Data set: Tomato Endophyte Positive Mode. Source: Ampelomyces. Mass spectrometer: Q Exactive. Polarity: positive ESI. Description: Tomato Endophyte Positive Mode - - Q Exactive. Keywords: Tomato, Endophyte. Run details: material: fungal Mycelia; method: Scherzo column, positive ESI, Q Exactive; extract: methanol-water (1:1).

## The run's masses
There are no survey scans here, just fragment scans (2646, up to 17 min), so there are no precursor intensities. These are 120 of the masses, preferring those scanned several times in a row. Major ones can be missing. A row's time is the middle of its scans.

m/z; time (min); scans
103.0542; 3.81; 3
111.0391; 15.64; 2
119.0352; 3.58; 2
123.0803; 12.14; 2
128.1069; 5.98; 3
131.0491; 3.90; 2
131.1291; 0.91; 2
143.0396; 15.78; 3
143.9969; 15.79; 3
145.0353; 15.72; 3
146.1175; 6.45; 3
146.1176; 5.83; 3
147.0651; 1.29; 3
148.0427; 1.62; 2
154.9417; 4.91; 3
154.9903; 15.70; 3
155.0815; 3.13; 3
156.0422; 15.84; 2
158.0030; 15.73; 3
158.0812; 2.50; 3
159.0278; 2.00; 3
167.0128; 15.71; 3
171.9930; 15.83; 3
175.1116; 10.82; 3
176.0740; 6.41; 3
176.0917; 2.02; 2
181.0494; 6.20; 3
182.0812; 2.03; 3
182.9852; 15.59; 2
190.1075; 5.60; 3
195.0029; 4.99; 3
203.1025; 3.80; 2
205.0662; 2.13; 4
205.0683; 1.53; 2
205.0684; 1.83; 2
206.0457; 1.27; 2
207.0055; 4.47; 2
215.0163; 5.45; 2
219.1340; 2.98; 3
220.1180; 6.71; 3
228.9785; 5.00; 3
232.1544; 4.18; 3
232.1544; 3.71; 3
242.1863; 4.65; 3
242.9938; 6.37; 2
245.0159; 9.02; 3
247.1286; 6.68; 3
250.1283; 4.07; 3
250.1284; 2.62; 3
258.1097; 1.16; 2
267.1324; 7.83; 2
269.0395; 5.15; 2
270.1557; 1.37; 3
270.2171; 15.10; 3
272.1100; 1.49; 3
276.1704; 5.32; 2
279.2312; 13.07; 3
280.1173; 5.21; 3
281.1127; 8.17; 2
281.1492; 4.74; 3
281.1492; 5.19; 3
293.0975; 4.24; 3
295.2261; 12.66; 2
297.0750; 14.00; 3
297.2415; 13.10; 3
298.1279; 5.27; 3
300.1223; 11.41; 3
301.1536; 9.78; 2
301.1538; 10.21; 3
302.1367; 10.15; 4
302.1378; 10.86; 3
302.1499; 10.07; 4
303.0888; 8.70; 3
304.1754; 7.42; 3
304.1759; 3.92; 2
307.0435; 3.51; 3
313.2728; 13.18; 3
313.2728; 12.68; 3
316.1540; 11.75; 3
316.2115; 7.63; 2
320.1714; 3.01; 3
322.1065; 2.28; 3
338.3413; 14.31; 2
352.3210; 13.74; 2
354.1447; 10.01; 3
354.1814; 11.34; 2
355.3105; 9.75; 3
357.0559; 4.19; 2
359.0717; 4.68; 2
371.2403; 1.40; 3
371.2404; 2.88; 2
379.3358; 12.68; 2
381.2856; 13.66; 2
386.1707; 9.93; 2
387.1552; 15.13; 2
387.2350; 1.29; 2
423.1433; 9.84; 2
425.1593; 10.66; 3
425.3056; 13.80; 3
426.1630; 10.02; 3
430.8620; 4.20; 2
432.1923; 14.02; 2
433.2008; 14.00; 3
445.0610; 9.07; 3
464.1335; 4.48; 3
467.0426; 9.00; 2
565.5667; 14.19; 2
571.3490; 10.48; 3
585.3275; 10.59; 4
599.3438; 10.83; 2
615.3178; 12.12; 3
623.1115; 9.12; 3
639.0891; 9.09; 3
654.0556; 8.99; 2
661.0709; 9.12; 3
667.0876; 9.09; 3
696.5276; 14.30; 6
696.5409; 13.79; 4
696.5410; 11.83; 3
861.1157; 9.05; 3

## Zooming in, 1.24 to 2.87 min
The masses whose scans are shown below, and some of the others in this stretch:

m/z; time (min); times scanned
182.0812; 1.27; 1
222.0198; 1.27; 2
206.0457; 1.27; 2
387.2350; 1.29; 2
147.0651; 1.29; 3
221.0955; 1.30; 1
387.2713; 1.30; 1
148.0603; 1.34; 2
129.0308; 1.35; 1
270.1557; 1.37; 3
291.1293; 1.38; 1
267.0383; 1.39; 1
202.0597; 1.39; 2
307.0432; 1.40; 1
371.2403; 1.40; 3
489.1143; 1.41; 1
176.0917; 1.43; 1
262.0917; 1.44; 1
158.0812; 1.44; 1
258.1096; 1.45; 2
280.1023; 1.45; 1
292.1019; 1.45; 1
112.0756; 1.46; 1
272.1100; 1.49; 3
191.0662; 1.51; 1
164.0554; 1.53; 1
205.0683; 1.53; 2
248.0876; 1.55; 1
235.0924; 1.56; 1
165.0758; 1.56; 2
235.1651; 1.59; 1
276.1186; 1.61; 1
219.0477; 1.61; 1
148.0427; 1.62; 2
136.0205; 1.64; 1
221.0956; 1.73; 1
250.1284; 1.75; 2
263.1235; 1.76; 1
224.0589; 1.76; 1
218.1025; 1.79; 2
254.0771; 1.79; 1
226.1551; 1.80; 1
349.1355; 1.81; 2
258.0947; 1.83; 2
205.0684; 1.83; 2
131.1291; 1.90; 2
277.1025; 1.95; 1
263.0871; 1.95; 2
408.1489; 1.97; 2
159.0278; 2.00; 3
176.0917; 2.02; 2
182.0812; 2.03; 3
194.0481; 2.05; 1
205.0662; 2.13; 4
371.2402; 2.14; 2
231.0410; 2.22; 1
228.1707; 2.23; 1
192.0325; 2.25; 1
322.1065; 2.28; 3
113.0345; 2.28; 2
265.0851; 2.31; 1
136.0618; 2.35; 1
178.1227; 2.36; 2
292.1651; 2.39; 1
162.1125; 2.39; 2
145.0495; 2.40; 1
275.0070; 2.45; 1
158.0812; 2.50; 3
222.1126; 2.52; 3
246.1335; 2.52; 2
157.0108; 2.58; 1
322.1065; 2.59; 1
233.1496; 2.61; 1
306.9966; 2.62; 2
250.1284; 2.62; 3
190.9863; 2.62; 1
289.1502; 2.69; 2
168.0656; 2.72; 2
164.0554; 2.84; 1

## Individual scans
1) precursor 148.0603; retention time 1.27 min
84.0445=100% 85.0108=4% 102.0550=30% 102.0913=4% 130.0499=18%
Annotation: Best structure, with high confidence: glutamic acid, NC(CCC(=O)O)C(=O)O (C5H9NO4, [M+H]+). Likely class: Carboxylic acids and derivatives.
Possible structures for C5H9NO4 [M+H]+ (probability): glutamic acid, NC(CCC(=O)O)C(=O)O (92%); none of these (8%)
Peaks: 84.0445 C4H6NO+ loss of CH2O2 + H2O; 102.0550 C4H8NO2+ loss of CH2O2; 130.0499 C5H8NO3+ loss of H2O

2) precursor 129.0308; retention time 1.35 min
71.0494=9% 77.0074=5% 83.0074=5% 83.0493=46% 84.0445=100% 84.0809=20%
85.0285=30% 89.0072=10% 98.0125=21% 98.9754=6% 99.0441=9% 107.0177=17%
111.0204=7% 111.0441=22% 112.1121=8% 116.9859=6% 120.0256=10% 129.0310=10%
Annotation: Fragments with one fitting formula: 85.0285 C4H5O2+. No confident formula. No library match.

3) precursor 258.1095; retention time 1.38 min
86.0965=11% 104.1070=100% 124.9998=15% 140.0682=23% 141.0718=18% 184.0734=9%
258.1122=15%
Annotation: Composition C8H21NO6P+; not identified further.
Peaks: 86.0965 C5H12N+ loss of C3H9O6P; 104.1070 C5H14NO+ loss of C3H7O5P; 124.9998 C2H6O4P+ loss of C6H15NO2; 184.0734 C5H15NO4P+ loss of C3H6O2; 258.1122 C8H21NO6P+ precursor

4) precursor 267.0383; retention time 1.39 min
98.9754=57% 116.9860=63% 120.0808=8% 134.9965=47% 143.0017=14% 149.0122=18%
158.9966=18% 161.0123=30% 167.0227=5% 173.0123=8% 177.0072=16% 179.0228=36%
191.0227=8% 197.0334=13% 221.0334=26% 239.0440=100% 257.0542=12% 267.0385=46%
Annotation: Likely metal adduct ion.

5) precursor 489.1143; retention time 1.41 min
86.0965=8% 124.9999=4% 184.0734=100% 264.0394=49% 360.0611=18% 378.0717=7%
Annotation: Level 2: Citicoline | C14H26N4O11P2 | [M+H]+ | C[N+](C)(C)CCOP(=O)(O)OP(=O)([O-])OCC1OC(n2ccc(=N)nc2O)C(O)C1O.
Peaks: 86.0965 C5H12N+; 124.9999 C2H6O4P+; 184.0734 C5H15NO4P+ phosphocholine head group; 360.0611 C10H20NO9P2+ loss of C4H7N3O2; 378.0717 C10H22NO10P2+ loss of C4H5N3O

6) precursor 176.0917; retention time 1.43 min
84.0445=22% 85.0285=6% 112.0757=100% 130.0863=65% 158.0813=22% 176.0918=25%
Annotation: [M+H]+ of C7H13NO4; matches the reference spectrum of CCNC(CCC(=O)O)C(=O)O.
Peaks: 84.0445 C4H6NO+ loss of C3H8O3; 85.0285 C4H5O2+ loss of C3H9NO2; 112.0757 C6H10NO+ loss of CH2O2 + H2O; 130.0863 C6H12NO2+ loss of CH2O2; 158.0813 C7H12NO3+ loss of H2O; 176.0918 C7H14NO4+ precursor

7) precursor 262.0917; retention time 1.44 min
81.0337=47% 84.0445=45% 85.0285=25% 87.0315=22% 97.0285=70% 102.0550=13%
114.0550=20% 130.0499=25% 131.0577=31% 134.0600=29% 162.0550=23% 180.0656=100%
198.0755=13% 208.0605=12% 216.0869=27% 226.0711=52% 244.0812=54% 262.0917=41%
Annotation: Composition C10H16NO7+; not identified further.
Peaks: 81.0337 C5H5O+ loss of C5H11NO6; 84.0445 C4H6NO+ loss of C6H10O6; 85.0285 C4H5O2+ loss of C6H11NO5; 97.0285 C5H5O2+ loss of C5H11NO5; 102.0550 C4H8NO2+ loss of C6H8O5; 114.0550 C5H8NO2+ loss of C5H8O5; 130.0499 C5H8NO3+ loss of C5H8O4; 134.0600 C8H8NO+; 162.0550 C9H8NO2+; 180.0656 C9H10NO3+; 198.0755 C9H12NO4+ loss of CH2O2 + H2O; 208.0605 C10H10NO4+ loss of 3 H2O; 216.0869 C9H14NO5+ loss of CH2O2; 226.0711 C10H12NO5+ loss of 2 H2O; 244.0812 C10H14NO6+ loss of H2O; 262.0917 C10H16NO7+ precursor

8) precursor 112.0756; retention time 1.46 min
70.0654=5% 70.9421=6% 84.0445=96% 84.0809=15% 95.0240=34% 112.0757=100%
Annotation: Composition C6H10NO+; not identified further.
Peaks: 70.0654 C4H8N+ loss of C2H2O; 84.0445 C4H6NO+ loss of C2H4; 84.0809 C5H10N+ loss of CO; 112.0757 C6H10NO+ precursor

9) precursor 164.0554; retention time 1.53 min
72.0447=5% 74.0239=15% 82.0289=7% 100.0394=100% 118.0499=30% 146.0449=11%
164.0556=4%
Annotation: Composition C5H10NO5+; not identified further.
Peaks: 72.0447 C3H6NO+ loss of C2H4O4; 74.0239 C2H4NO2+ loss of C3H6O3; 82.0289 C4H4NO+; 100.0394 C4H6NO2+ loss of CH2O2 + H2O; 118.0499 C4H8NO3+ loss of CH2O2; 146.0449 C5H8NO4+ loss of H2O; 164.0556 C5H10NO5+ precursor

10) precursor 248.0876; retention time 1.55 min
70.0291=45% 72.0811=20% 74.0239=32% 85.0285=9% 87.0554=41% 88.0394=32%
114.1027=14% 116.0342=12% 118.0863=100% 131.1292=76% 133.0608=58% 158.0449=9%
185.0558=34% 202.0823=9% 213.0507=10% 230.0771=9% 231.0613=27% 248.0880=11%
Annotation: Composition C8H14N3O6+; not identified further. Likely class: Carboxylic acids and derivatives.
Peaks: 70.0291 C3H4NO+ loss of C5H10N2O5; 72.0811 C4H10N+ loss of C4H4N2O6; 74.0239 C2H4NO2+ loss of C6H10N2O4; 85.0285 C4H5O2+ loss of C4H9N3O4; 87.0554 C3H7N2O+ loss of C5H7NO5; 88.0394 C3H6NO2+ loss of C5H8N2O4; 114.1027 C5H12N3+ loss of C3H2O6; 116.0342 C4H6NO3+ loss of C4H8N2O3; 118.0863 C5H12NO2+ loss of C3H2N2O4; 133.0608 C4H9N2O3+ loss of C4H5NO3; 158.0449 C6H8NO4+ loss of C2H6N2O2; 185.0558 C7H9N2O4+ loss of CH5NO2; 202.0823 C7H12N3O4+ loss of CH2O2; 213.0507 C8H9N2O5+ loss of H2O + NH3; 230.0771 C8H12N3O5+ loss of H2O; 231.0613 C8H11N2O6+ loss of NH3; 248.0880 C8H14N3O6+ precursor

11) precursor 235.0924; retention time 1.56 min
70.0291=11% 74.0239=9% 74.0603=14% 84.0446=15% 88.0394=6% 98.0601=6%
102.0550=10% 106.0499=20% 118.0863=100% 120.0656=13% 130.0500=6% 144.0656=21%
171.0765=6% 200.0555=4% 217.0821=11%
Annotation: Ion C8H15N2O6+, likely [M+H]+ of C8H14N2O6; structure open.
Possible structures for C8H14N2O6 [M+H]+ (probability): beta-aspartyl-threonine, CC(O)C(NC(=O)CC(N)C(=O)O)C(=O)O (28%); aspartylthreonine, CC(O)C(NC(=O)C(N)CC(=O)O)C(=O)O (5%); none of these (67%)
Peaks: 70.0291 C3H4NO+ loss of C5H11NO5; 74.0239 C2H4NO2+ loss of C6H11NO4; 74.0603 C3H8NO+ loss of C5H7NO5; 84.0446 C4H6NO+ loss of C4H9NO5; 88.0394 C3H6NO2+ loss of C5H9NO4; 98.0601 C5H8NO+ loss of C3H7NO5; 102.0550 C4H8NO2+ loss of C4H7NO4; 106.0499 C3H8NO3+ loss of C5H7NO3; 118.0863 C5H12NO2+ loss of C3H3NO4; 120.0656 C4H10NO3+ loss of C4H5NO3; 130.0500 C5H8NO3+ loss of C3H7NO3; 144.0656 C6H10NO3+ loss of C2H5NO3; 171.0765 C7H11N2O3+ loss of CH2O2 + H2O; 200.0555 C8H10NO5+ loss of H2O + NH3; 217.0821 C8H13N2O5+ loss of H2O

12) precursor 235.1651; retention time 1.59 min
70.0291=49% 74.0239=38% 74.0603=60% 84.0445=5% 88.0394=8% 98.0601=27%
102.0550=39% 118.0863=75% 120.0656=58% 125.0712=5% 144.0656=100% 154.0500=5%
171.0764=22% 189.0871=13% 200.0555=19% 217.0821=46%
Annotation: Tentative composition C10H23N2O4+. Likely class: Carboxylic acids and derivatives.
Peaks: 70.0291 C3H4NO+; 74.0239 C2H4NO2+ loss of C8H19NO2; 74.0603 C3H8NO+ loss of C7H15NO3; 84.0445 C4H6NO+; 88.0394 C3H6NO2+ loss of C7H17NO2; 98.0601 C5H8NO+; 102.0550 C4H8NO2+ loss of C6H15NO2; 118.0863 C5H12NO2+ loss of C5H11NO2; 120.0656 C4H10NO3+ loss of C6H13NO; 125.0712 C6H9N2O+

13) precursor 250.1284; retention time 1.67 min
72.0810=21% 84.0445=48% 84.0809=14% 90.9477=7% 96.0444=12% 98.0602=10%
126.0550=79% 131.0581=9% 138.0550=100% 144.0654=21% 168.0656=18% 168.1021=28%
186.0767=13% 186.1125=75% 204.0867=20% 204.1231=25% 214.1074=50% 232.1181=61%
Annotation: Ion C10H20NO6+, likely [M+H]+ of C10H19NO6; structure open.
Peaks: 72.0810 C4H10N+ loss of C6H10O6; 84.0445 C4H6NO+ loss of C6H14O5; 84.0809 C5H10N+ loss of C5H10O6; 96.0444 C5H6NO+; 98.0602 C5H8NO+ loss of C5H12O5; 126.0550 C6H8NO2+; 138.0550 C7H8NO2+; 144.0654 C6H10NO3+ loss of C4H10O3; 168.0656 C8H10NO3+; 168.1021 C9H14NO2+; 186.0767 C8H12NO4+; 186.1125 C9H16NO3+ loss of CH2O2 + H2O; 204.0867 C8H14NO5+ loss of C2H6O; 204.1231 C9H18NO4+ loss of CH2O2; 214.1074 C10H16NO4+ loss of 2 H2O; 232.1181 C10H18NO5+ loss of H2O

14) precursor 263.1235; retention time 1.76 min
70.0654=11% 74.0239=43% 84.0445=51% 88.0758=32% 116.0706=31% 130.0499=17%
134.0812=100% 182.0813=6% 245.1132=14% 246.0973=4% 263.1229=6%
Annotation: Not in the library, but it fragments like .gamma.-Glutamyl-L-glutamic Acid (NC(CCC(=O)NC(CCC(=O)O)C(=O)O)C(=O)O) offset by -13.9793 = +H2 -O. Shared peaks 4, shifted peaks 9. That gives C10H18N2O6 ([M+H]+). The link is tentative.
Peaks: 70.0654 C4H8N+ loss of C6H11NO6; 84.0445 C4H6NO+ loss of C6H13NO5; 88.0758 C4H10NO+ loss of C6H9NO5; 116.0706 C5H10NO2+ loss of C5H9NO4; 130.0499 C5H8NO3+ loss of C5H11NO3; 134.0812 C5H12NO3+ loss of C5H7NO3; 182.0813 C9H12NO3+; 245.1132 C10H17N2O5+ loss of H2O; 246.0973 C10H16NO6+ loss of NH3; 263.1229 C10H19N2O6+ precursor

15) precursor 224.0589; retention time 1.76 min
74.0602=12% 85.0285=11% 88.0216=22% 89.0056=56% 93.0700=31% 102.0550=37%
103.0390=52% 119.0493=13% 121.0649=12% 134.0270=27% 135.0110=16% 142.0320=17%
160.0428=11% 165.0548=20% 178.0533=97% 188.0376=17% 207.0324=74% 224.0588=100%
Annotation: Ion C7H14NO5S+, likely [M+H]+ of C7H13NO5S; structure open.
Possible structures for C7H13NO5S [M+H]+ (probability): NC(CSCCC(O)C(=O)O)C(=O)O (24%); 2-amino-4-(2-carboxy-2-hydroxyethyl)sulfanylbutanoic acid, NC(CCSCC(O)C(=O)O)C(=O)O (6%); none of these (70%)
Peaks: 74.0602 C3H8NO+ loss of C4H6O4S; 85.0285 C4H5O2+ loss of C3H9NO3S; 88.0216 C3H6NS+ loss of C4H8O5; 89.0056 C3H5OS+ loss of C4H9NO4; 93.0700 C7H9+; 102.0550 C4H8NO2+ loss of C3H6O3S; 103.0390 C4H7O3+ loss of C3H7NO2S; 134.0270 C4H8NO2S+ loss of C3H6O3; 135.0110 C4H7O3S+ loss of C3H7NO2; 142.0320 C6H8NOS+; 160.0428 C6H10NO2S+ loss of CH2O2 + H2O; 178.0533 C6H12NO3S+ loss of CH2O2; 188.0376 C7H10NO3S+ loss of 2 H2O; 207.0324 C7H11O5S+ loss of NH3; 224.0588 C7H14NO5S+ precursor

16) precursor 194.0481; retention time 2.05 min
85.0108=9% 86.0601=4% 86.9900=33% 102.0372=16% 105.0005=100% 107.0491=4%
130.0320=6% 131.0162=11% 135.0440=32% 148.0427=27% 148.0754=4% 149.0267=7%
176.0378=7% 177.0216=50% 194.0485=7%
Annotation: Ion C6H12NO4S+, likely [M+H]+ of C6H11NO4S; structure open.
Possible structures for C6H11NO4S [M+H]+ (probability): S-(2-Carboxyethyl)-L-cysteine, NC(CSCCC(=O)O)C(=O)O (8%); 2-amino-3-(1-carboxyethylsulfanyl)propanoic acid, CC(SCC(N)C(=O)O)C(=O)O (8%); none of these (84%)
Peaks: 85.0108 C4H5S+ loss of C2H7NO4; 86.0601 C4H8NO+ loss of C2H4O3S; 86.9900 C3H3OS+ loss of C3H9NO3; 102.0372 C4H8NS+ loss of C2H4O4; 105.0005 C3H5O2S+ loss of C3H7NO2; 130.0320 C5H8NOS+ loss of CH2O2 + H2O; 131.0162 C5H7O2S+ loss of CH5NO2; 148.0427 C5H10NO2S+ loss of CH2O2; 149.0267 C5H9O3S+ loss of CH3NO; 176.0378 C6H10NO3S+ loss of H2O; 177.0216 C6H9O4S+ loss of NH3; 194.0485 C6H12NO4S+ precursor

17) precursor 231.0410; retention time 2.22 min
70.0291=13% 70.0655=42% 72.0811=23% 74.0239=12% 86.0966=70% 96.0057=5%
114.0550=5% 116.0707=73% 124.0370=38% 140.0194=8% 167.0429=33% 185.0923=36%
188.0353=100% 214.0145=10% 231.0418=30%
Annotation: Ion C6H12N2NaO4S+, likely [M+Na]+ of C6H12N2O4S; structure open.
Possible structures for C6H12N2O4S [M+Na]+ (probability): CS(=O)CCC(NC(N)=O)C(=O)O (in silico) (14%); none of these (86%)
Peaks: 70.0291 C3H4NO+ loss of C3H8NNaO3S; 70.0655 C4H8N+ loss of C2H4NNaO4S; 72.0811 C4H10N+ loss of C2H2NNaO4S; 74.0239 C2H4NO2+ loss of C4H8NNaO2S; 86.0966 C5H12N+ loss of CNNaO4S; 96.0057 C2H3NNaO2+ loss of C4H9NO2S; 114.0550 C5H8NO2+ loss of CH4NNaO2S; 116.0707 C5H10NO2+ loss of CH2NNaO2S; 124.0370 C4H7NNaO2+ loss of C2H5NO2S; 167.0429 C5H8N2NaO3+ loss of CH4OS; 188.0353 C5H11NNaO3S+ loss of HNCO; 214.0145 C6H9NNaO4S+ loss of NH3; 231.0418 C6H12N2NaO4S+ precursor

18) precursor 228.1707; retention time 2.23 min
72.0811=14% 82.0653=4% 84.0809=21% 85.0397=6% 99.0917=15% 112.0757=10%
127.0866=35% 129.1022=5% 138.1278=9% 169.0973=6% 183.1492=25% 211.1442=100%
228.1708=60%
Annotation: Composition C11H22N3O2+; not identified further. Likely class: Carboxylic acids and derivatives.
Possible structures for C11H21N3O2 [M+H]+ (probability): 3-(4-aminobutyl)-6-propan-2-ylpiperazine-2,5-dione, CC(C)C1NC(=O)C(CCCCN)NC1=O (in silico) (10%); none of these (90%)
Peaks: 72.0811 C4H10N+ loss of C7H12N2O2; 82.0653 C5H8N+ loss of C6H14N2O2; 84.0809 C5H10N+ loss of C6H12N2O2; 85.0397 C3H5N2O+ loss of C8H17NO; 99.0917 C5H11N2+ loss of C6H11NO2; 112.0757 C6H10NO+ loss of C5H12N2O; 127.0866 C6H11N2O+ loss of C5H11NO; 129.1022 C6H13N2O+ loss of C5H9NO; 138.1278 C9H16N+ loss of C2H6N2O2; 169.0973 C8H13N2O2+ loss of C3H9N; 183.1492 C10H19N2O+ loss of CH3NO; 211.1442 C11H19N2O2+ loss of NH3; 228.1708 C11H22N3O2+ precursor

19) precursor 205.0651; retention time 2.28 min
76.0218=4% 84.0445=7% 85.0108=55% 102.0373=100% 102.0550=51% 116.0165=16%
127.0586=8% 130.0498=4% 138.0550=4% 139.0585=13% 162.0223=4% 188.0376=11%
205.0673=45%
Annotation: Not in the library, but it fragments like Cys-gly (NC(CS)C(O)=NCC(=O)O) offset by +26.0157 = +C2H2. 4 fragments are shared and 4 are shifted. Ion C7H13N2O3S+, neutral C7H12N2O3S. Treat the relationship as a lead only.
Peaks: 76.0218 C2H6NS+ loss of C5H7NO3; 85.0108 C4H5S+ loss of C3H8N2O3; 102.0373 C4H8NS+ loss of C3H5NO3; 102.0550 C4H8NO2+ loss of C3H5NOS; 116.0165 C4H6NOS+ loss of C3H7NO2; 130.0498 C5H8NO3+ loss of C2H5NS; 138.0550 C7H8NO2+; 162.0223 C5H8NO3S+ loss of C2H5N; 188.0376 C7H10NO3S+ loss of NH3

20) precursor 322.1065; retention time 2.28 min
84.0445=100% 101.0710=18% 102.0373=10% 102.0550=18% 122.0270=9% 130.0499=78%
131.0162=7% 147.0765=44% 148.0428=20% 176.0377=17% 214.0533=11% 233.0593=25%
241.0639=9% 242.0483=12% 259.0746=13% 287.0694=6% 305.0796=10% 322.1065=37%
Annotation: Ion C11H20N3O6S+, likely [M+H]+ of C11H19N3O6S; structure open. Likely class: Carboxylic acids and derivatives.
Peaks: 84.0445 C4H6NO+; 101.0710 C4H9N2O+; 102.0373 C4H8NS+; 102.0550 C4H8NO2+; 122.0270 C3H8NO2S+; 130.0499 C5H8NO3+ loss of C6H12N2O3S; 131.0162 C5H7O2S+ loss of C6H13N3O4; 147.0765 C5H11N2O3+ loss of C6H9NO3S; 148.0428 C5H10NO2S+ loss of C6H10N2O4; 176.0377 C6H10NO3S+ loss of C5H10N2O3; 214.0533 C9H12NO3S+ loss of C2H8N2O3; 233.0593 C8H13N2O4S+ loss of C3H7NO2; 241.0639 C10H13N2O3S+; 242.0483 C10H12NO4S+; 259.0746 C10H15N2O4S+ loss of CH5NO2; 287.0694 C11H15N2O5S+ loss of H2O + NH3; 305.0796 C11H17N2O6S+ loss of NH3; 322.1065 C11H20N3O6S+ precursor

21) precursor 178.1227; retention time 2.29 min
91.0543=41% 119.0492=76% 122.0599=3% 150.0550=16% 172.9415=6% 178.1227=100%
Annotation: Composition C11H16NO+; not identified further.
Possible structures for C11H16NO [M]+ (probability): [(E)-2-(4-hydroxyphenyl)ethenyl]-trimethylazanium, C[N+](C)(C)C=Cc1ccc(O)cc1 (12%); trimethyl(phenacyl)azanium, C[N+](C)(C)CC(=O)c1ccccc1 (10%); trimethyl-(4-methylbenzoyl)azanium, Cc1ccc(C(=O)[N+](C)(C)C)cc1 (6%); (2-formylphenyl)methyl-trimethylazanium, C[N+](C)(C)Cc1ccccc1C=O (5%); none of these (67%)
Peaks: 91.0543 C7H7+ loss of C4H9NO; 119.0492 C8H7O+ loss of C3H9N; 122.0599 C7H8NO+ loss of C4H8; 178.1227 C11H16NO+ precursor

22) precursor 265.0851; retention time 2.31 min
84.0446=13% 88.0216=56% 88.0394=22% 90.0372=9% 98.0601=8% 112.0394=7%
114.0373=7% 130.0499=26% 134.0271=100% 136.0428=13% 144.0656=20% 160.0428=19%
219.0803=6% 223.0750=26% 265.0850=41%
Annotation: Ion C9H17N2O5S+, likely [M+H]+ of C9H16N2O5S; structure open.
Peaks: 84.0446 C4H6NO+ loss of C5H11NO4S; 88.0216 C3H6NS+ loss of C6H11NO5; 88.0394 C3H6NO2+ loss of C6H11NO3S; 90.0372 C3H8NS+ loss of C6H9NO5; 98.0601 C5H8NO+ loss of C4H9NO4S; 112.0394 C5H6NO2+ loss of C4H11NO3S; 114.0373 C5H8NS+ loss of C4H9NO5; 130.0499 C5H8NO3+ loss of C4H9NO2S; 134.0271 C4H8NO2S+ loss of C5H9NO3; 136.0428 C4H10NO2S+ loss of C5H7NO3; 144.0656 C6H10NO3+ loss of C3H7NO2S; 160.0428 C6H10NO2S+ loss of C3H7NO3; 219.0803 C8H15N2O3S+ loss of CH2O2; 223.0750 C7H15N2O4S+ loss of C2H2O; 265.0850 C9H17N2O5S+ precursor

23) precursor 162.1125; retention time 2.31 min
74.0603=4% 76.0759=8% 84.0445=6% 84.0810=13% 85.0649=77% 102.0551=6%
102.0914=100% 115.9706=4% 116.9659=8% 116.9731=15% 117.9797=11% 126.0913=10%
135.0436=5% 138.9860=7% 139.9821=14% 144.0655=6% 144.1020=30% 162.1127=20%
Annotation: Composition C7H16NO3+; not identified further.
Peaks: 74.0603 C3H8NO+ loss of C4H8O2; 76.0759 C3H10NO+ loss of C4H6O2; 84.0445 C4H6NO+; 84.0810 C5H10N+ loss of C2H6O3; 85.0649 C5H9O+ loss of C2H7NO2; 102.0551 C4H8NO2+ loss of C3H8O; 102.0914 C5H12NO+ loss of C2H4O2; 126.0913 C7H12NO+ loss of 2 H2O; 144.1020 C7H14NO2+ loss of H2O; 162.1127 C7H16NO3+ precursor

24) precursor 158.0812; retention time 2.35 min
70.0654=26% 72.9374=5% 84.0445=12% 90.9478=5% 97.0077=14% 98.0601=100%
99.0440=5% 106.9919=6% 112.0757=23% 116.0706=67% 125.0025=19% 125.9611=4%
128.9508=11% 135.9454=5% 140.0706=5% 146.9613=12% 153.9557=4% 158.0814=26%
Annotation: Composition C7H12NO3+; not identified further.
Possible structures for C7H11NO3 [M+H]+ (probability): N-acetylproline, CC(=O)N1CCCC1C(=O)O (10%); 1-acetylpyrrolidine-3-carboxylic acid, CC(=O)N1CCC(C(=O)O)C1 (5%); none of these (85%)
Peaks: 70.0654 C4H8N+ loss of C3H4O3; 84.0445 C4H6NO+ loss of C3H6O2; 98.0601 C5H8NO+ loss of C2H4O2; 99.0440 C5H7O2+ loss of C2H5NO; 112.0757 C6H10NO+ loss of CH2O2; 116.0706 C5H10NO2+ loss of C2H2O; 140.0706 C7H10NO2+ loss of H2O; 158.0814 C7H12NO3+ precursor

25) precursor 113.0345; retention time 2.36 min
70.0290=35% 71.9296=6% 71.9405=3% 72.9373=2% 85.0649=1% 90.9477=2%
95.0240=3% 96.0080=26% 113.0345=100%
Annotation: Uracil, C4H4N2O2, [M+H]+, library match (level 2). SMILES O=c1[nH]ccc(=O)[nH]1.
Peaks: 70.0290 C3H4NO+ loss of HNCO; 95.0240 C4H3N2O+ loss of H2O; 96.0080 C4H2NO2+ loss of NH3; 113.0345 C4H5N2O2+ precursor

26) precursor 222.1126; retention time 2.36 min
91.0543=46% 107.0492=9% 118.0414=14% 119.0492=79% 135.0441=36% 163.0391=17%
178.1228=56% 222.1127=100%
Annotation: Composition C12H16NO3+; not identified further.
Peaks: 91.0543 C7H7+ loss of C5H9NO3; 107.0492 C7H7O+ loss of C5H9NO2; 118.0414 C8H6O+•; 119.0492 C8H7O+ loss of C4H9NO2; 135.0441 C8H7O2+ loss of C4H9NO; 163.0391 C9H7O3+ loss of C3H9N; 178.1228 C11H16NO+ loss of CO2; 222.1127 C12H16NO3+ precursor

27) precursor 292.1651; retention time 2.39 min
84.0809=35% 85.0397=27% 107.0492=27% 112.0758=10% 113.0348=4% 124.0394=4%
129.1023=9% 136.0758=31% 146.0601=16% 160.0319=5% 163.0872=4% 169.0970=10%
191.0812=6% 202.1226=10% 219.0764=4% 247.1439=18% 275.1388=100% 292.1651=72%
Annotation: Composition C15H22N3O3+; not identified further.
Peaks: 84.0809 C5H10N+; 85.0397 C3H5N2O+; 107.0492 C7H7O+ loss of C8H15N3O2; 112.0758 C6H10NO+ loss of C9H12N2O2; 113.0348 C4H5N2O2+ loss of C11H17NO; 124.0394 C6H6NO2+ loss of C9H16N2O; 129.1023 C6H13N2O+ loss of C9H9NO2; 136.0758 C8H10NO+ loss of C7H12N2O2; 146.0601 C9H8NO+ loss of C6H14N2O2; 163.0872 C9H11N2O+ loss of C6H11NO2; 169.0970 C8H13N2O2+ loss of C7H9NO; 191.0812 C10H11N2O2+ loss of C5H11NO; 202.1226 C13H16NO+ loss of C2H6N2O2; 219.0764 C11H11N2O3+ loss of C4H11N; 247.1439 C14H19N2O2+ loss of CH3NO; 275.1388 C15H19N2O3+ loss of NH3; 292.1651 C15H22N3O3+ precursor

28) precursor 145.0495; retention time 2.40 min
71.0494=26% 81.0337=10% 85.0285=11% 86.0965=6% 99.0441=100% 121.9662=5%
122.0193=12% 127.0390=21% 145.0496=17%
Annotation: Composition C6H9O4+; not identified further.
Peaks: 71.0494 C4H7O+ loss of C2H2O3; 81.0337 C5H5O+ loss of CH2O2 + H2O; 85.0285 C4H5O2+ loss of C2H4O2; 99.0441 C5H7O2+ loss of CH2O2; 127.0390 C6H7O3+ loss of H2O; 145.0496 C6H9O4+ precursor

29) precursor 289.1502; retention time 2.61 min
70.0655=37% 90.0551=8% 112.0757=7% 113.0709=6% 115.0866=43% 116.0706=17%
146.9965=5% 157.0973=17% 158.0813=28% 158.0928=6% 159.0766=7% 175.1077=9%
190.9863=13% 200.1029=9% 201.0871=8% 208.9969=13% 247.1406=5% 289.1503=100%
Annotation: Ion C11H21N4O5+, likely [M+H]+ of C11H20N4O5; structure open.
Peaks: 70.0655 C4H8N+; 90.0551 C3H8NO2+ loss of C8H13N3O3; 112.0757 C6H10NO+ loss of C5H11N3O4; 113.0709 C5H9N2O+ loss of C6H12N2O4; 115.0866 C5H11N2O+ loss of C6H10N2O4; 116.0706 C5H10NO2+ loss of C6H11N3O3; 157.0973 C7H13N2O2+ loss of C4H8N2O3; 158.0813 C7H12NO3+ loss of C4H9N3O2; 158.0928 C6H12N3O2+ loss of C5H9NO3; 159.0766 C6H11N2O3+ loss of C5H10N2O2; 175.1077 C7H15N2O3+ loss of C4H6N2O2; 200.1029 C8H14N3O3+ loss of C3H7NO2; 201.0871 C8H13N2O4+ loss of C3H8N2O; 247.1406 C9H19N4O4+ loss of C2H2O; 289.1503 C11H21N4O5+ precursor

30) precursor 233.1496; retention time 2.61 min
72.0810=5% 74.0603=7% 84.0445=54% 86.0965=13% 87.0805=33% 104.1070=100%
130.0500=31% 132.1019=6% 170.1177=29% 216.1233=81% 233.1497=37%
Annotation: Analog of gamma-Glutamylleucine (CC(C)CC(N=C(O)CCC(N)C(=O)O)C(=O)O); mass difference -27.9949, -CO. (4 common, 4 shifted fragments) Formula C10H20N2O4, [M+H]+. The formula is firmer than the structure.
Peaks: 74.0603 C3H8NO+ loss of C7H13NO3; 84.0445 C4H6NO+ loss of C6H15NO3; 86.0965 C5H12N+ loss of C5H9NO4; 104.1070 C5H14NO+ loss of C5H7NO3; 130.0500 C5H8NO3+ loss of C5H13NO; 132.1019 C6H14NO2+ loss of C4H7NO2; 170.1177 C9H16NO2+ loss of CH5NO2; 216.1233 C10H18NO4+ loss of NH3; 233.1497 C10H21N2O4+ precursor

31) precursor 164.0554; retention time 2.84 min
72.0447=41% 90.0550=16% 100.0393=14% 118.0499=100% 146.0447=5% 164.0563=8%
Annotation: Composition C5H10NO5+; not identified further.
Peaks: 72.0447 C3H6NO+ loss of C2H4O4; 90.0550 C3H8NO2+ loss of C2H2O3; 100.0393 C4H6NO2+ loss of CH2O2 + H2O; 118.0499 C4H8NO3+ loss of CH2O2; 146.0447 C5H8NO4+ loss of H2O; 164.0563 C5H10NO5+ precursor

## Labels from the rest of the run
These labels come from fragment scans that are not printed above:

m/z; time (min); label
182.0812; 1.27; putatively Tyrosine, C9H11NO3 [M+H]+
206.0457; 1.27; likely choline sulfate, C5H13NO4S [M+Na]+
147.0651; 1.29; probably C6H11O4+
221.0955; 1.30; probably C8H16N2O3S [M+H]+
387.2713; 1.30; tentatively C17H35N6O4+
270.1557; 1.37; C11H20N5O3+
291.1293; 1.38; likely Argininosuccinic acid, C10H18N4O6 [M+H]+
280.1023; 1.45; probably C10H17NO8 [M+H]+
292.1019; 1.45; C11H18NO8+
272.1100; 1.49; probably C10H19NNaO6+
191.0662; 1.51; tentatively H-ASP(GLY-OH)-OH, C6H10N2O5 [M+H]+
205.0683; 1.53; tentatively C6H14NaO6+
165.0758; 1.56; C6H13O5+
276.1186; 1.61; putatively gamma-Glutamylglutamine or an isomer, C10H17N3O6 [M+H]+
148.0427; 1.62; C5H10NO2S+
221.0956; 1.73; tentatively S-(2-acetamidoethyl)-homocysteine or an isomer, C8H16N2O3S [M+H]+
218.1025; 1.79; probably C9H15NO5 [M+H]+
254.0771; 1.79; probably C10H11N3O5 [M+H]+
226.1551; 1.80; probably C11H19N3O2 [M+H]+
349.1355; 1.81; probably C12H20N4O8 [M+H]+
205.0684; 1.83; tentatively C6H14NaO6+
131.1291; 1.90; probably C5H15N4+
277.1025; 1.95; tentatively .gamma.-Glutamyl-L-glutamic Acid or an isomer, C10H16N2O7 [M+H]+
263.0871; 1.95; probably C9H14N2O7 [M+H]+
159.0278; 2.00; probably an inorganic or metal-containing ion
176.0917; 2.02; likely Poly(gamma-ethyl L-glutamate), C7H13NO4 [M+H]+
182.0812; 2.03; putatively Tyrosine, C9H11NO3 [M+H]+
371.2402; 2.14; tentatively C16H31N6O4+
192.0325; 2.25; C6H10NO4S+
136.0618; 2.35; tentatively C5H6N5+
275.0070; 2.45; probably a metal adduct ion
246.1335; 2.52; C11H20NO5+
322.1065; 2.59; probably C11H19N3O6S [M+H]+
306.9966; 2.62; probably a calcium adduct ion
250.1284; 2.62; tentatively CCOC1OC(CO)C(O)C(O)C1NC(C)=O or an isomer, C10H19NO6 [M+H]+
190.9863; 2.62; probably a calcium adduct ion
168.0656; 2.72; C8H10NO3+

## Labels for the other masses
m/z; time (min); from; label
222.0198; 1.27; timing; probably [M+K]+ of the molecule that gives 206.0457 (likely choline sulfate)
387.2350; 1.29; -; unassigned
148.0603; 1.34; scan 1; glutamic acid, C5H9NO4 [M+H]+
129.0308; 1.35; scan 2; unassigned
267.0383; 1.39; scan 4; probably a metal adduct ion
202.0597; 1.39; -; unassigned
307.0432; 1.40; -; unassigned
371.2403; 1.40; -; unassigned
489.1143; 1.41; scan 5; putatively Citicoline, C14H26N4O11P2 [M+H]+
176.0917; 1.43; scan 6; putatively CCNC(CCC(=O)O)C(=O)O, C7H13NO4 [M+H]+
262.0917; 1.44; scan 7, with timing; probably [M+H-H2O]+ of the molecule that gives 280.1023 (C10H17NO8)
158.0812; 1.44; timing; probably [M+H-H2O]+ of the molecule that gives 176.0917 (putatively CCNC(CCC(=O)O)C(=O)O)
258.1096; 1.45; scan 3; C8H21NO6P+
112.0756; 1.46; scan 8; C6H10NO+
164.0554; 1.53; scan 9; C5H10NO5+
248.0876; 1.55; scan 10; C8H14N3O6+
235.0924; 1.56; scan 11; probably C8H14N2O6 [M+H]+
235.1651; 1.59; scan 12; tentatively C10H23N2O4+
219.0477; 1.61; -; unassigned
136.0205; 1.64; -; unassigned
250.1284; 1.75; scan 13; probably C10H19NO6 [M+H]+
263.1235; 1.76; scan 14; probably C10H18N2O6 [M+H]+
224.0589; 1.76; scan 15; probably C7H13NO5S [M+H]+
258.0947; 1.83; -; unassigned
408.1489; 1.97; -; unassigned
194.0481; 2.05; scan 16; probably C6H11NO4S [M+H]+
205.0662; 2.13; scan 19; C7H13N2O3S+
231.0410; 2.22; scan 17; probably C6H12N2O4S [M+Na]+
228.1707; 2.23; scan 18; C11H22N3O2+
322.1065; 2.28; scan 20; probably C11H19N3O6S [M+H]+
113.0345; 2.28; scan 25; putatively Uracil, C4H4N2O2 [M+H]+
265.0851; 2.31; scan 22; probably C9H16N2O5S [M+H]+
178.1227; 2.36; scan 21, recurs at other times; C11H16NO+ (perhaps background, or a peak's tail)
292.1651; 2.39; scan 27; C15H22N3O3+
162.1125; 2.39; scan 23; C7H16NO3+
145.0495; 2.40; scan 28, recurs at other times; C6H9O4+ (perhaps background, or a peak's tail)
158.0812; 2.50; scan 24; C7H12NO3+
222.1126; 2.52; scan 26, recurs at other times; C12H16NO3+ (perhaps background, or a peak's tail)
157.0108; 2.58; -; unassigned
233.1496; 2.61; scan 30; probably C10H20N2O4 [M+H]+
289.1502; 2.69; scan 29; probably C11H20N4O5 [M+H]+
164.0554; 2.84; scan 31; C5H10NO5+

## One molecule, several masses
- At 1.27 min, 2 masses probably come from one molecule, likely choline sulfate (C5H13NO4S): 206.0457 [M+Na]+ and 222.0198 [M+K]+.
- At 1.43 min, 2 masses probably come from one molecule, putatively CCNC(CCC(=O)O)C(=O)O (C7H13NO4): 176.0917 [M+H]+ and 158.0812 [M+H-H2O]+.
- At 1.45 min, 2 masses probably come from one molecule, C10H17NO8: 280.1023 [M+H]+ and 262.0917 [M+H-H2O]+.